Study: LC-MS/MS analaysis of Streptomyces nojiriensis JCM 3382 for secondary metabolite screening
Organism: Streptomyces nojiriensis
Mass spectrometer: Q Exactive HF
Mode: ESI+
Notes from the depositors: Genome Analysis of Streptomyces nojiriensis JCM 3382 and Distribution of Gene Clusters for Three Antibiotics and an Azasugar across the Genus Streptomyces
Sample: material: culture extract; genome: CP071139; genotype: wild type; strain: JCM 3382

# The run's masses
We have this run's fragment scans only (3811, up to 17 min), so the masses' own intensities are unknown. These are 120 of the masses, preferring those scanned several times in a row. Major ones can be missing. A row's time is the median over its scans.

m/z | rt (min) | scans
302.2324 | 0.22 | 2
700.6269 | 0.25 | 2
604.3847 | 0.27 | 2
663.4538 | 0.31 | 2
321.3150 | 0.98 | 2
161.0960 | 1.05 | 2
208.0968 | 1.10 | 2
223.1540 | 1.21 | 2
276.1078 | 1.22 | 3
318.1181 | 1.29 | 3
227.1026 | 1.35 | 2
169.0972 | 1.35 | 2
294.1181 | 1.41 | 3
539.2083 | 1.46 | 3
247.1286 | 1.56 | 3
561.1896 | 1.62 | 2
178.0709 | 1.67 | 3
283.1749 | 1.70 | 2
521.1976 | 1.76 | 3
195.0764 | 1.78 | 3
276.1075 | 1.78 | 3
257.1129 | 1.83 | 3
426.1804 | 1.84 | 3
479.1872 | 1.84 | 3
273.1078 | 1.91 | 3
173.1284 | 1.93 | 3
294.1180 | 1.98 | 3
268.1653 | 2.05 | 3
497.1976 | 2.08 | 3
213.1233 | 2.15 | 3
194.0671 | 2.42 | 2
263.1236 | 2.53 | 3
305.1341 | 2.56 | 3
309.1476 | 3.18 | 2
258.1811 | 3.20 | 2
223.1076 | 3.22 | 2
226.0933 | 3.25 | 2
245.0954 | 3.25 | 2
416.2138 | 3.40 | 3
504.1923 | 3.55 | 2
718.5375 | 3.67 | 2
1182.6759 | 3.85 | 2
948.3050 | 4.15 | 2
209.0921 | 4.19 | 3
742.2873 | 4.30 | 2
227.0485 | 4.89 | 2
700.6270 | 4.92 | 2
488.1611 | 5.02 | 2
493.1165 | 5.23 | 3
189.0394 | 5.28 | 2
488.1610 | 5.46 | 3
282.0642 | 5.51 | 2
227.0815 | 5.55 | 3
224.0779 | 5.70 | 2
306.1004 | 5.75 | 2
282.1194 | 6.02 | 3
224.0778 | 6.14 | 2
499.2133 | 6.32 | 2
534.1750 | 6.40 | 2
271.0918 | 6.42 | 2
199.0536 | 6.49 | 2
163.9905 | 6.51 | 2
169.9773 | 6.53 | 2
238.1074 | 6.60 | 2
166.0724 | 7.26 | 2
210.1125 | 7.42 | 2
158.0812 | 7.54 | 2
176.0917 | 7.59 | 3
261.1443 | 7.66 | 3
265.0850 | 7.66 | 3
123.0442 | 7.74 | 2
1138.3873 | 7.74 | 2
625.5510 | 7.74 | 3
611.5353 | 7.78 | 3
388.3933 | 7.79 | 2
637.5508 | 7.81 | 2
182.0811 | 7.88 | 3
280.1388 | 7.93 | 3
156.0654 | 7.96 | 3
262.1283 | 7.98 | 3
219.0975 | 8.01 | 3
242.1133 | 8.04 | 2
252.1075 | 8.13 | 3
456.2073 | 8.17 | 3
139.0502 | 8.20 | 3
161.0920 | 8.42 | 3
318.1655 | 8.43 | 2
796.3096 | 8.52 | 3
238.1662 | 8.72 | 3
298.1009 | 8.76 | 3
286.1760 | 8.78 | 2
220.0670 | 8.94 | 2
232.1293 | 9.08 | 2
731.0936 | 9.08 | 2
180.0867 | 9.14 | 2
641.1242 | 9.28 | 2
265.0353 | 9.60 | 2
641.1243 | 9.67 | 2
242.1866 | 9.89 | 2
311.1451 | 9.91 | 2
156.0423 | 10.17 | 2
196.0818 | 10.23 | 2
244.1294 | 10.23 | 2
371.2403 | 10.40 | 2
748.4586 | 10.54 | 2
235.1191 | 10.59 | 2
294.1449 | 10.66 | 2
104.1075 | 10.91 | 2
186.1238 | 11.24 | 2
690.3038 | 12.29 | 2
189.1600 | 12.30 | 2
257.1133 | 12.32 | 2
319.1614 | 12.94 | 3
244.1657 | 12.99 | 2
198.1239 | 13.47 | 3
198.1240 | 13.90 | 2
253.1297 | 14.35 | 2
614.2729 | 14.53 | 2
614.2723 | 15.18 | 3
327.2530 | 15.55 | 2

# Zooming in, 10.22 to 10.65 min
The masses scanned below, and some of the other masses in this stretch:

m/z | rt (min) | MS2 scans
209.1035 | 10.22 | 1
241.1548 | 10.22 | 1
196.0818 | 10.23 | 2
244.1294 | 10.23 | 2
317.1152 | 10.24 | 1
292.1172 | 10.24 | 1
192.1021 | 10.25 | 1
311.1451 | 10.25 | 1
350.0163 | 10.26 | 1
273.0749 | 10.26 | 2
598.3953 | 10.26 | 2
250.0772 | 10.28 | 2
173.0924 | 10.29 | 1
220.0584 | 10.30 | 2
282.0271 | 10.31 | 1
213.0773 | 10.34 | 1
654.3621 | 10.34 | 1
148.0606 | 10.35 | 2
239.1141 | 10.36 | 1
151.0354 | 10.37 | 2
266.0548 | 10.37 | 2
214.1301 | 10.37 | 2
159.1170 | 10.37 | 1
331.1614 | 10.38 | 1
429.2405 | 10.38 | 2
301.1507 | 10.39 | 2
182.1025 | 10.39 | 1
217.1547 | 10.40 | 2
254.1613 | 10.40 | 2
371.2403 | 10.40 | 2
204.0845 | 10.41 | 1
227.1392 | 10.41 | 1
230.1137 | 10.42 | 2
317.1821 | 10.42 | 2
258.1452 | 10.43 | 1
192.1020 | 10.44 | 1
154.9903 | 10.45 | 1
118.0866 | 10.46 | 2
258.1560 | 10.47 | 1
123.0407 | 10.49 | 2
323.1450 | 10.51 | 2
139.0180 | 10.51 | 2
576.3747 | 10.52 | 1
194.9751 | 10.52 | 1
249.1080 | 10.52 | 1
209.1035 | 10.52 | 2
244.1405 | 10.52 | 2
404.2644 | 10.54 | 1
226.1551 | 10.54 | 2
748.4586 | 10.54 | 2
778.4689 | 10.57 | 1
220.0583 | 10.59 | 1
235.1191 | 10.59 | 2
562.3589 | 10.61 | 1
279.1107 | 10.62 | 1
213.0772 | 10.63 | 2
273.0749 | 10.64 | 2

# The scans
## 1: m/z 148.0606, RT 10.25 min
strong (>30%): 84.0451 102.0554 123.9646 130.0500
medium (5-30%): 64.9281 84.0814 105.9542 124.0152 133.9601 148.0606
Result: glutamic acid, NC(CCC(=O)O)C(=O)O; C5H9NO4, [M+H]+. No standard was run. Class: Carboxylic acids and derivatives.
Annotated peaks: 84.0451 = C4H6NO+ (loss of CH2O2 + H2O); 102.0554 = C4H8NO2+ (loss of CH2O2); 130.0500 = C5H8NO3+ (loss of H2O); 148.0606 = C5H10NO4+ precursor
Structure candidates for C5H9NO4 [M+H]+, most likely first: glutamic acid, NC(CCC(=O)O)C(=O)O (94%); none of these (6%)

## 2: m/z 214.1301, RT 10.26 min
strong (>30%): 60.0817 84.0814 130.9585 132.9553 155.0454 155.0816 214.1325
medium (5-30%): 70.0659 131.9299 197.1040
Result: Losses from the precursor: NH3 to 197.1040. Fragments with one fitting formula: 155.0816 C7H11N2O2+.

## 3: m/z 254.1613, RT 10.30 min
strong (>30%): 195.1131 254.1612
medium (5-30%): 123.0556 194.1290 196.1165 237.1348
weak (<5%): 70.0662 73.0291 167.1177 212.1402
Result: Ion formula C11H20N5O2+; adduct and structure open.
Annotated peaks: 123.0556 = C6H7N2O+; 194.1290 = C10H16N3O+ (loss of CH4N2O); 195.1131 = C10H15N2O2+ (loss of CH5N3); 237.1348 = C11H17N4O2+ (loss of NH3); 254.1612 = C11H20N5O2+ precursor

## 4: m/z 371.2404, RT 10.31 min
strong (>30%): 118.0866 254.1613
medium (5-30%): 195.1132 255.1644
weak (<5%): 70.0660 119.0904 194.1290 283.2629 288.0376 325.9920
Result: Fragments with one fitting formula: 118.0866 C5H12NO2+.

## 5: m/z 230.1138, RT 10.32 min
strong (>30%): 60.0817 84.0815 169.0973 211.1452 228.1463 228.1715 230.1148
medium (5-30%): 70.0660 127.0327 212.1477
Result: Fragments with one fitting formula: 169.0973 C8H13N2O2+, 84.0815 C5H10N+.

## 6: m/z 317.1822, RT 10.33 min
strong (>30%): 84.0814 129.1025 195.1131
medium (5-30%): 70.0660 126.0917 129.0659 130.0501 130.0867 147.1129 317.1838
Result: Likely formula C13H24N4O5 ([M+H]+, ion C13H25N4O5+).
Annotated peaks: 70.0660 = C4H8N+; 84.0814 = C5H10N+; 126.0917 = C7H12NO+; 129.0659 = C5H9N2O2+; 129.1025 = C6H13N2O+; 130.0501 = C5H8NO3+; 130.0867 = C6H12NO2+; 147.1129 = C6H15N2O2+; 195.1131 = C10H15N2O2+; 317.1838 = C13H25N4O5+ precursor

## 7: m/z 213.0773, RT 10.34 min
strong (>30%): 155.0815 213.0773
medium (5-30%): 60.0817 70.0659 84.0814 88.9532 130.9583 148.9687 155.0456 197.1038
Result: No confident match or formula.

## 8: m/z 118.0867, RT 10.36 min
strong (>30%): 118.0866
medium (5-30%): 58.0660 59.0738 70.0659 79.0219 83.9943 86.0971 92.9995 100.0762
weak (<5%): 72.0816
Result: Ion formula probably C5H12NO2+.

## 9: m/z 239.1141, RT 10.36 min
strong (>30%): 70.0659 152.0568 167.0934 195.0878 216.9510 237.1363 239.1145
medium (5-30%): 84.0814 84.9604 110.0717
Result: Ion formula probably C10H15N4O3+.
Annotated peaks: 70.0659 = C4H8N+; 84.0814 = C5H10N+; 110.0717 = C5H8N3+; 167.0934 = C7H11N4O+ (loss of C3H4O2); 195.0878 = C8H11N4O2+ (loss of C2H4O); 239.1145 = C10H15N4O3+ precursor

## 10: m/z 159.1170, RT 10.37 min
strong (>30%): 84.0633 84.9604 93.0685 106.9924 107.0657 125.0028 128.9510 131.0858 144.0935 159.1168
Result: Losses from the precursor: C2H4 to 131.0858. Fragments with one fitting formula: 131.0858 C10H11+.

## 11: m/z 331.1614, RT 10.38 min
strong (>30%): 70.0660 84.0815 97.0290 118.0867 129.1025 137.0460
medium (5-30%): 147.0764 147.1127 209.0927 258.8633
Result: Ion formula probably C13H23N4O6+. The call may need more than this one scan.
Annotated peaks: 70.0660 = C4H8N+; 84.0815 = C5H10N+; 97.0290 = C5H5O2+; 118.0867 = C5H12NO2+; 129.1025 = C6H13N2O+; 137.0460 = C5H5N4O+; 147.0764 = C5H11N2O3+; 147.1127 = C6H15N2O2+; 209.0927 = C10H13N2O3+

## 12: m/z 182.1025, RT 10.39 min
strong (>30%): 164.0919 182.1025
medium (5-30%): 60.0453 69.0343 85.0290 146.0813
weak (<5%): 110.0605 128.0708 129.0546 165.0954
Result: [M+H]+ of C6H15NO5; best candidate, uncertain: Glucamine, NCC(O)C(O)C(O)C(O)CO. Class: Organooxygen compounds.
Annotated peaks: 60.0453 = C2H6NO+; 69.0343 = C4H5O+; 85.0290 = C4H5O2+; 110.0605 = C6H8NO+; 128.0708 = C6H10NO2+ (loss of 3 H2O); 129.0546 = C6H9O3+ (loss of 2 H2O + NH3); 146.0813 = C6H12NO3+ (loss of 2 H2O); 164.0919 = C6H14NO4+ (loss of H2O); 182.1025 = C6H16NO5+ precursor
Structure candidates for C6H15NO5 [M+H]+, most likely first: Glucamine, NCC(O)C(O)C(O)C(O)CO (59%); 2-amino-2-deoxy-mannitol, NC(CO)C(O)C(O)C(O)CO (6%); 4-amino-2-(1,2-dihydroxyethoxy)butane-1,3-diol, NCC(O)C(CO)OC(O)CO (3%); none of these (32%)

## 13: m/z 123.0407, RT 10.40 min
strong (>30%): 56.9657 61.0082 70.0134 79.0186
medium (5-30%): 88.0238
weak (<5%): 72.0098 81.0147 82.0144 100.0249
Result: Probably not a sample metabolite as such: magnesium adduct ion, MgC4H7N2O+.

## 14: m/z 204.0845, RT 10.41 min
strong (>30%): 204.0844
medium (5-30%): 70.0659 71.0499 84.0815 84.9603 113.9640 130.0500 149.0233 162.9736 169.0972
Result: Ion formula C6H15NNaO5+; adduct and structure open. Another ion of the same compound would help confirm this.

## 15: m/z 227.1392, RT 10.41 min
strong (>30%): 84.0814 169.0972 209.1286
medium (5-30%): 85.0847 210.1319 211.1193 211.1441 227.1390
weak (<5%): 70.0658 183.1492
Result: Likely formula C11H18N2O3 ([M+H]+, ion C11H19N2O3+). Class: Carboxylic acids and derivatives.
Annotated peaks: 84.0814 = C5H10N+; 169.0972 = C8H13N2O2+ (loss of C3H6O); 209.1286 = C11H17N2O2+ (loss of H2O); 227.1390 = C11H19N2O3+ precursor
Structure candidates for C11H18N2O3 [M+H]+, most likely first: 1-(piperidine-2-carbonyl)pyrrolidine-2-carboxylic acid, O=C(O)C1CCCN1C(=O)C1CCCCN1 (19%); CC1(C(=O)N2CCCC2C(=O)O)CCCN1 (3%); none of these (78%)

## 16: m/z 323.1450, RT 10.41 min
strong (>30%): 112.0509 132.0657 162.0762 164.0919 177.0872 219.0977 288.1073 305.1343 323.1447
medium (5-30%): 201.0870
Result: Ion formula C12H23N2O8+; adduct and structure open.
Annotated peaks: 132.0657 = C5H10NO3+; 162.0762 = C6H12NO4+; 164.0919 = C6H14NO4+; 177.0872 = C6H13N2O4+; 201.0870 = C8H13N2O4+; 219.0977 = C8H15N2O5+; 323.1447 = C12H23N2O8+ precursor

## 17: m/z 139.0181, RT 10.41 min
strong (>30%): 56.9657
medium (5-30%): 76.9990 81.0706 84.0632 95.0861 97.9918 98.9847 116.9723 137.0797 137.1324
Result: Unassigned.

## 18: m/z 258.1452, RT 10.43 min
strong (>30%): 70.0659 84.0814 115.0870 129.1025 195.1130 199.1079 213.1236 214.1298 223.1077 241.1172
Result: Ion formula C11H20N3O4+; adduct and structure open. Class: Carboxylic acids and derivatives.
Annotated peaks: 70.0659 = C4H8N+; 84.0814 = C5H10N+; 115.0870 = C5H11N2O+; 129.1025 = C6H13N2O+; 195.1130 = C10H15N2O2+ (loss of CH5NO2); 199.1079 = C9H15N2O3+ (loss of C2H5NO); 213.1236 = C10H17N2O3+ (loss of CH3NO); 223.1077 = C11H15N2O3+ (loss of H2O + NH3)

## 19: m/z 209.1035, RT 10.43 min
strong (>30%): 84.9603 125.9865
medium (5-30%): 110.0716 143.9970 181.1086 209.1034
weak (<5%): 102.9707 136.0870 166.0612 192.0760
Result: Ion formula probably C9H13N4O2+. The call may need more than this one scan. Some main peaks are unassigned, so the spectrum may be mixed.

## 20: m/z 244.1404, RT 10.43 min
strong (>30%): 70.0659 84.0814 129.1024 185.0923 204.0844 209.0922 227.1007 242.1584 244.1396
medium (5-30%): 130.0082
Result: Fragments with one fitting formula: 129.1024 C6H13N2O+.

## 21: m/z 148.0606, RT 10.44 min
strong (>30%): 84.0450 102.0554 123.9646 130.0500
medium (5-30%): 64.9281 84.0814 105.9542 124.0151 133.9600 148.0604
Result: glutamic acid, NC(CCC(=O)O)C(=O)O; C5H9NO4, [M+H]+. No standard was run. Class: Carboxylic acids and derivatives.
Annotated peaks: 84.0450 = C4H6NO+ (loss of CH2O2 + H2O); 102.0554 = C4H8NO2+ (loss of CH2O2); 130.0500 = C5H8NO3+ (loss of H2O); 148.0604 = C5H10NO4+ precursor
Structure candidates for C5H9NO4 [M+H]+, most likely first: glutamic acid, NC(CCC(=O)O)C(=O)O (94%); none of these (6%)

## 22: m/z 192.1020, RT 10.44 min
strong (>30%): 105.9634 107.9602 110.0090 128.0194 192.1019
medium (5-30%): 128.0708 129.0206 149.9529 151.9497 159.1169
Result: No confident match or formula.

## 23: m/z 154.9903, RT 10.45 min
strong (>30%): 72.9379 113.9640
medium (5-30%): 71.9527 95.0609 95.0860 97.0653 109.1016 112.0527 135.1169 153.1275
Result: Probably not a sample metabolite as such: iron adduct ion, FeC4H7N2O+.

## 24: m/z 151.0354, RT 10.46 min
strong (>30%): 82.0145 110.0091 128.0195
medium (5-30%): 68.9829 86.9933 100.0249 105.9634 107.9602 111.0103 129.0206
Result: Probably not a sample metabolite as such: magnesium adduct ion, MgC5H7N2O2+. This scan alone may not settle the call.

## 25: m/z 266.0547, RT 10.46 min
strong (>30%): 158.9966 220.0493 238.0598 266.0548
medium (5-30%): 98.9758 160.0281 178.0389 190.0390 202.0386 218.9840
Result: Reads as metal adduct ion.

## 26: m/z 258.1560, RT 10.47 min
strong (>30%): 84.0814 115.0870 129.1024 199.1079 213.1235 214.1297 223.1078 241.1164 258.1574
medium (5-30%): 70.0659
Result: Ion formula probably C10H20N5O3+. The call may need more than this one scan.
Annotated peaks: 70.0659 = C4H8N+; 84.0814 = C5H10N+; 115.0870 = C5H11N2O+; 129.1024 = C6H13N2O+; 199.1079 = C9H15N2O3+ (loss of CH5N3); 214.1297 = C8H16N5O2+ (loss of C2H4O); 258.1574 = C10H20N5O3+ precursor

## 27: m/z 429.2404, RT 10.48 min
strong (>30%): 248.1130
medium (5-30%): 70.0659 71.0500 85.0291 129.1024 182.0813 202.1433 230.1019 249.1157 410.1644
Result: Fragments with one fitting formula: 129.1024 C6H13N2O+, 85.0291 C4H5O2+.

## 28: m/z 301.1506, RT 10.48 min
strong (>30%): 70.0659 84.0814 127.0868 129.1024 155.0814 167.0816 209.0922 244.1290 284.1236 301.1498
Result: Formula candidates: C12H21N4O5+ 0.97. If right, neutral C12H20N4O5, [M+H]+. Assuming C12H21N4O5+: assigned ions: 244.1290 C10H18N3O4+, 209.0922 C10H13N2O3+, 167.0816 C8H11N2O2+, 155.0814 C7H11N2O2+, 129.1024 C6H13N2O+, 127.0868 C6H11N2O+, 84.0814 C5H10N+, 70.0659 C4H8N+.

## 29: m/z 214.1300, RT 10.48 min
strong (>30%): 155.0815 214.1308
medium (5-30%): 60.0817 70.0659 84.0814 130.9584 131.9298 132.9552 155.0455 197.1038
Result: Ion formula probably C8H16N5O2+.
Annotated peaks: 60.0817 = C3H10N+; 70.0659 = C4H8N+; 84.0814 = C5H10N+; 155.0815 = C7H11N2O2+ (loss of CH5N3); 197.1038 = C8H13N4O2+ (loss of NH3); 214.1308 = C8H16N5O2+ precursor

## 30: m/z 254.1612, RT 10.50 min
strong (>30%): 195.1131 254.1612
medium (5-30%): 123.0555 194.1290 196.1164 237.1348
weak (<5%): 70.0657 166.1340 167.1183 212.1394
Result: Ion formula C11H20N5O2+; adduct and structure open.
Annotated peaks: 123.0555 = C6H7N2O+; 194.1290 = C10H16N3O+ (loss of CH4N2O); 195.1131 = C10H15N2O2+ (loss of CH5N3); 237.1348 = C11H17N4O2+ (loss of NH3); 254.1612 = C11H20N5O2+ precursor

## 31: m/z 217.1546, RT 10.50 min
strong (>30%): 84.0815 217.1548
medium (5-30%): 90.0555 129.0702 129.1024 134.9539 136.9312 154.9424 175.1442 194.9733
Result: Likely formula C10H20N2O3 ([M+H]+, ion C10H21N2O3+).
Annotated peaks: 84.0815 = C5H10N+; 90.0555 = C3H8NO2+; 129.1024 = C6H13N2O+ (loss of C4H8O2); 175.1442 = C8H19N2O2+ (loss of C2H2O); 217.1548 = C10H21N2O3+ precursor

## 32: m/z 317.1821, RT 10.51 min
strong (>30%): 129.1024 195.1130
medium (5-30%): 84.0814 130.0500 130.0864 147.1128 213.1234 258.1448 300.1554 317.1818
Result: Likely formula C13H24N4O5 ([M+H]+, ion C13H25N4O5+).
Annotated peaks: 84.0814 = C5H10N+; 129.1024 = C6H13N2O+; 130.0500 = C5H8NO3+; 130.0864 = C6H12NO2+; 147.1128 = C6H15N2O2+; 195.1130 = C10H15N2O2+; 213.1234 = C10H17N2O3+; 258.1448 = C11H20N3O4+ (loss of C2H5NO); 317.1818 = C13H25N4O5+ precursor

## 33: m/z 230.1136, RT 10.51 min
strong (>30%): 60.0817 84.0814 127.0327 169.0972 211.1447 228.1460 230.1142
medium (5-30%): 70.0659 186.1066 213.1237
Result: Ion formula probably C9H16N3O4+. The call may need more than this one scan.

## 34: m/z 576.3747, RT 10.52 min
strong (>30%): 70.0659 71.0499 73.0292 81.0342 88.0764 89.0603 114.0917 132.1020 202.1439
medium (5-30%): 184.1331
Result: Fragments with one fitting formula: 132.1020 C6H14NO2+, 114.0917 C6H12NO+, 89.0603 C4H9O2+, 88.0764 C4H10NO+, 81.0342 C5H5O+.

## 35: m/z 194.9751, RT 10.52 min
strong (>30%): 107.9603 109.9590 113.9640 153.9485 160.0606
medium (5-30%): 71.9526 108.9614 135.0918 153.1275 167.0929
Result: Reads as inorganic or metal-containing ion.

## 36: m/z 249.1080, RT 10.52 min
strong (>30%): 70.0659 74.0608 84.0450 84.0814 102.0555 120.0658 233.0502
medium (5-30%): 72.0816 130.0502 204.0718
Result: [M+H]+ of C9H16N2O6; a weak lead is gamma-glutamylthreonine, CC(O)C(NC(=O)CCC(N)C(=O)O)C(=O)O or something close to it. Class: Carboxylic acids and derivatives.
Annotated peaks: 70.0659 = C4H8N+; 72.0816 = C4H10N+; 74.0608 = C3H8NO+; 84.0450 = C4H6NO+; 84.0814 = C5H10N+; 102.0555 = C4H8NO2+; 120.0658 = C4H10NO3+; 130.0502 = C5H8NO3+
Structure candidates for C9H16N2O6 [M+H]+, most likely first: gamma-glutamylthreonine, CC(O)C(NC(=O)CCC(N)C(=O)O)C(=O)O (41%); none of these (59%)

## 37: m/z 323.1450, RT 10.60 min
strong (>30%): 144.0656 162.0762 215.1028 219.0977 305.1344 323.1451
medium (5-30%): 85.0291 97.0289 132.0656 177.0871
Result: Ion formula C12H23N2O8+; adduct and structure open.
Annotated peaks: 85.0291 = C4H5O2+; 97.0289 = C5H5O2+; 132.0656 = C5H10NO3+; 144.0656 = C6H10NO3+; 162.0762 = C6H12NO4+; 177.0871 = C6H13N2O4+; 215.1028 = C9H15N2O4+; 219.0977 = C8H15N2O5+; 305.1344 = C12H21N2O7+ (loss of H2O); 323.1451 = C12H23N2O8+ precursor

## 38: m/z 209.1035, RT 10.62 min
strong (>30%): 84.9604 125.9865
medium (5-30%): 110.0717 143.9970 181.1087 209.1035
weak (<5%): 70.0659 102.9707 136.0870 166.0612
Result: Ion formula probably C9H13N4O2+. The call may need more than this one scan. Some main peaks are unassigned, so the spectrum may be mixed.

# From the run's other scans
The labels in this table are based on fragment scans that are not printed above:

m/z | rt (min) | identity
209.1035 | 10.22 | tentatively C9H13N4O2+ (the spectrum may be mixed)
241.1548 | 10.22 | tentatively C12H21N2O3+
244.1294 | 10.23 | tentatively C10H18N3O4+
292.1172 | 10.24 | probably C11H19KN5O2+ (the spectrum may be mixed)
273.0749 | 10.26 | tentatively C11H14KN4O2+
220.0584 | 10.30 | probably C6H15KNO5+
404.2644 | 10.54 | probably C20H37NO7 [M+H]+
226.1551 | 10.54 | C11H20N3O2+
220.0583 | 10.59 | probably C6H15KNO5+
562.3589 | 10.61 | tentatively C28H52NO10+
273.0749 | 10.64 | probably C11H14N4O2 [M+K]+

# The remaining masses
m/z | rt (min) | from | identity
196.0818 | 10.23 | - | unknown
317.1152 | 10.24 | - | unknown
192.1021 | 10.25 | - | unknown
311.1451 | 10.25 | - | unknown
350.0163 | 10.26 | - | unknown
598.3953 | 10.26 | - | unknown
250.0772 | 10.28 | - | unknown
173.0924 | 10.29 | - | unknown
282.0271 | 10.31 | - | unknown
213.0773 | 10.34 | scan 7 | unknown
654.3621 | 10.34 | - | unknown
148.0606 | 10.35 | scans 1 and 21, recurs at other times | glutamic acid, C5H9NO4 [M+H]+ (perhaps background, or a peak's tail)
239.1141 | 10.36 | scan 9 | tentatively C10H15N4O3+
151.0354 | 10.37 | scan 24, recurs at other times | probably a magnesium adduct ion (perhaps background, or a peak's tail)
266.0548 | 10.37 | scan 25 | probably a metal adduct ion
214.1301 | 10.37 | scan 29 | tentatively C8H16N5O2+
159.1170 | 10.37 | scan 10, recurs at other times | unknown (perhaps background, or a peak's tail)
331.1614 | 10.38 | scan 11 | tentatively C13H23N4O6+
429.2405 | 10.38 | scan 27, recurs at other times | unknown (perhaps background, or a peak's tail)
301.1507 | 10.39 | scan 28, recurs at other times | unknown (perhaps background, or a peak's tail)
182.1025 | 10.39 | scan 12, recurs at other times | tentatively Glucamine, C6H15NO5 [M+H]+ (perhaps background, or a peak's tail)
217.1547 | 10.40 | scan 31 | probably C10H20N2O3 [M+H]+
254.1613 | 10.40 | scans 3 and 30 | C11H20N5O2+
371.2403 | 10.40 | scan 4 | unknown
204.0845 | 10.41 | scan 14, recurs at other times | probably C6H15NNaO5+ (perhaps background, or a peak's tail)
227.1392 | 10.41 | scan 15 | probably C11H18N2O3 [M+H]+
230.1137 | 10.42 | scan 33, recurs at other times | tentatively C9H16N3O4+ (perhaps background, or a peak's tail)
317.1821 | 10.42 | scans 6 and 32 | probably C13H24N4O5 [M+H]+
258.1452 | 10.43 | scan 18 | C11H20N3O4+
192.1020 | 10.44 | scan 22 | unknown
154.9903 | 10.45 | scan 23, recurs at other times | probably an iron adduct ion (perhaps background, or a peak's tail)
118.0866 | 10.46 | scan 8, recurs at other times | tentatively C5H12NO2+ (perhaps background, or a peak's tail)
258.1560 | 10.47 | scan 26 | tentatively C10H20N5O3+
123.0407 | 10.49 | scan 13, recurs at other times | probably a magnesium adduct ion (perhaps background, or a peak's tail)
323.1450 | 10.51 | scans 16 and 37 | C12H23N2O8+
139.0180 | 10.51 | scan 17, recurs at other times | unknown (perhaps background, or a peak's tail)
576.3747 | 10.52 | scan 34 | unknown
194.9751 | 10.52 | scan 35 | probably an inorganic or metal-containing ion
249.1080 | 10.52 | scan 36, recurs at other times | tentatively gamma-glutamylthreonine or an isomer, C9H16N2O6 [M+H]+ (perhaps background, or a peak's tail)
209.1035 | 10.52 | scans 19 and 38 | tentatively C9H13N4O2+ (the spectrum may be mixed)
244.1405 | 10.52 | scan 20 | unknown
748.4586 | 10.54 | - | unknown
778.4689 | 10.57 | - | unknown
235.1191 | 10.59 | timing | probably [M+H]+ of the molecule that gives 273.0749 (C11H14N4O2)
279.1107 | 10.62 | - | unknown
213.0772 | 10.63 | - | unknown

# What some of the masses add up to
- At 10.64 min, 2 masses probably come from one molecule, C11H14N4O2: 273.0749 [M+K]+ and 235.1191 [M+H]+.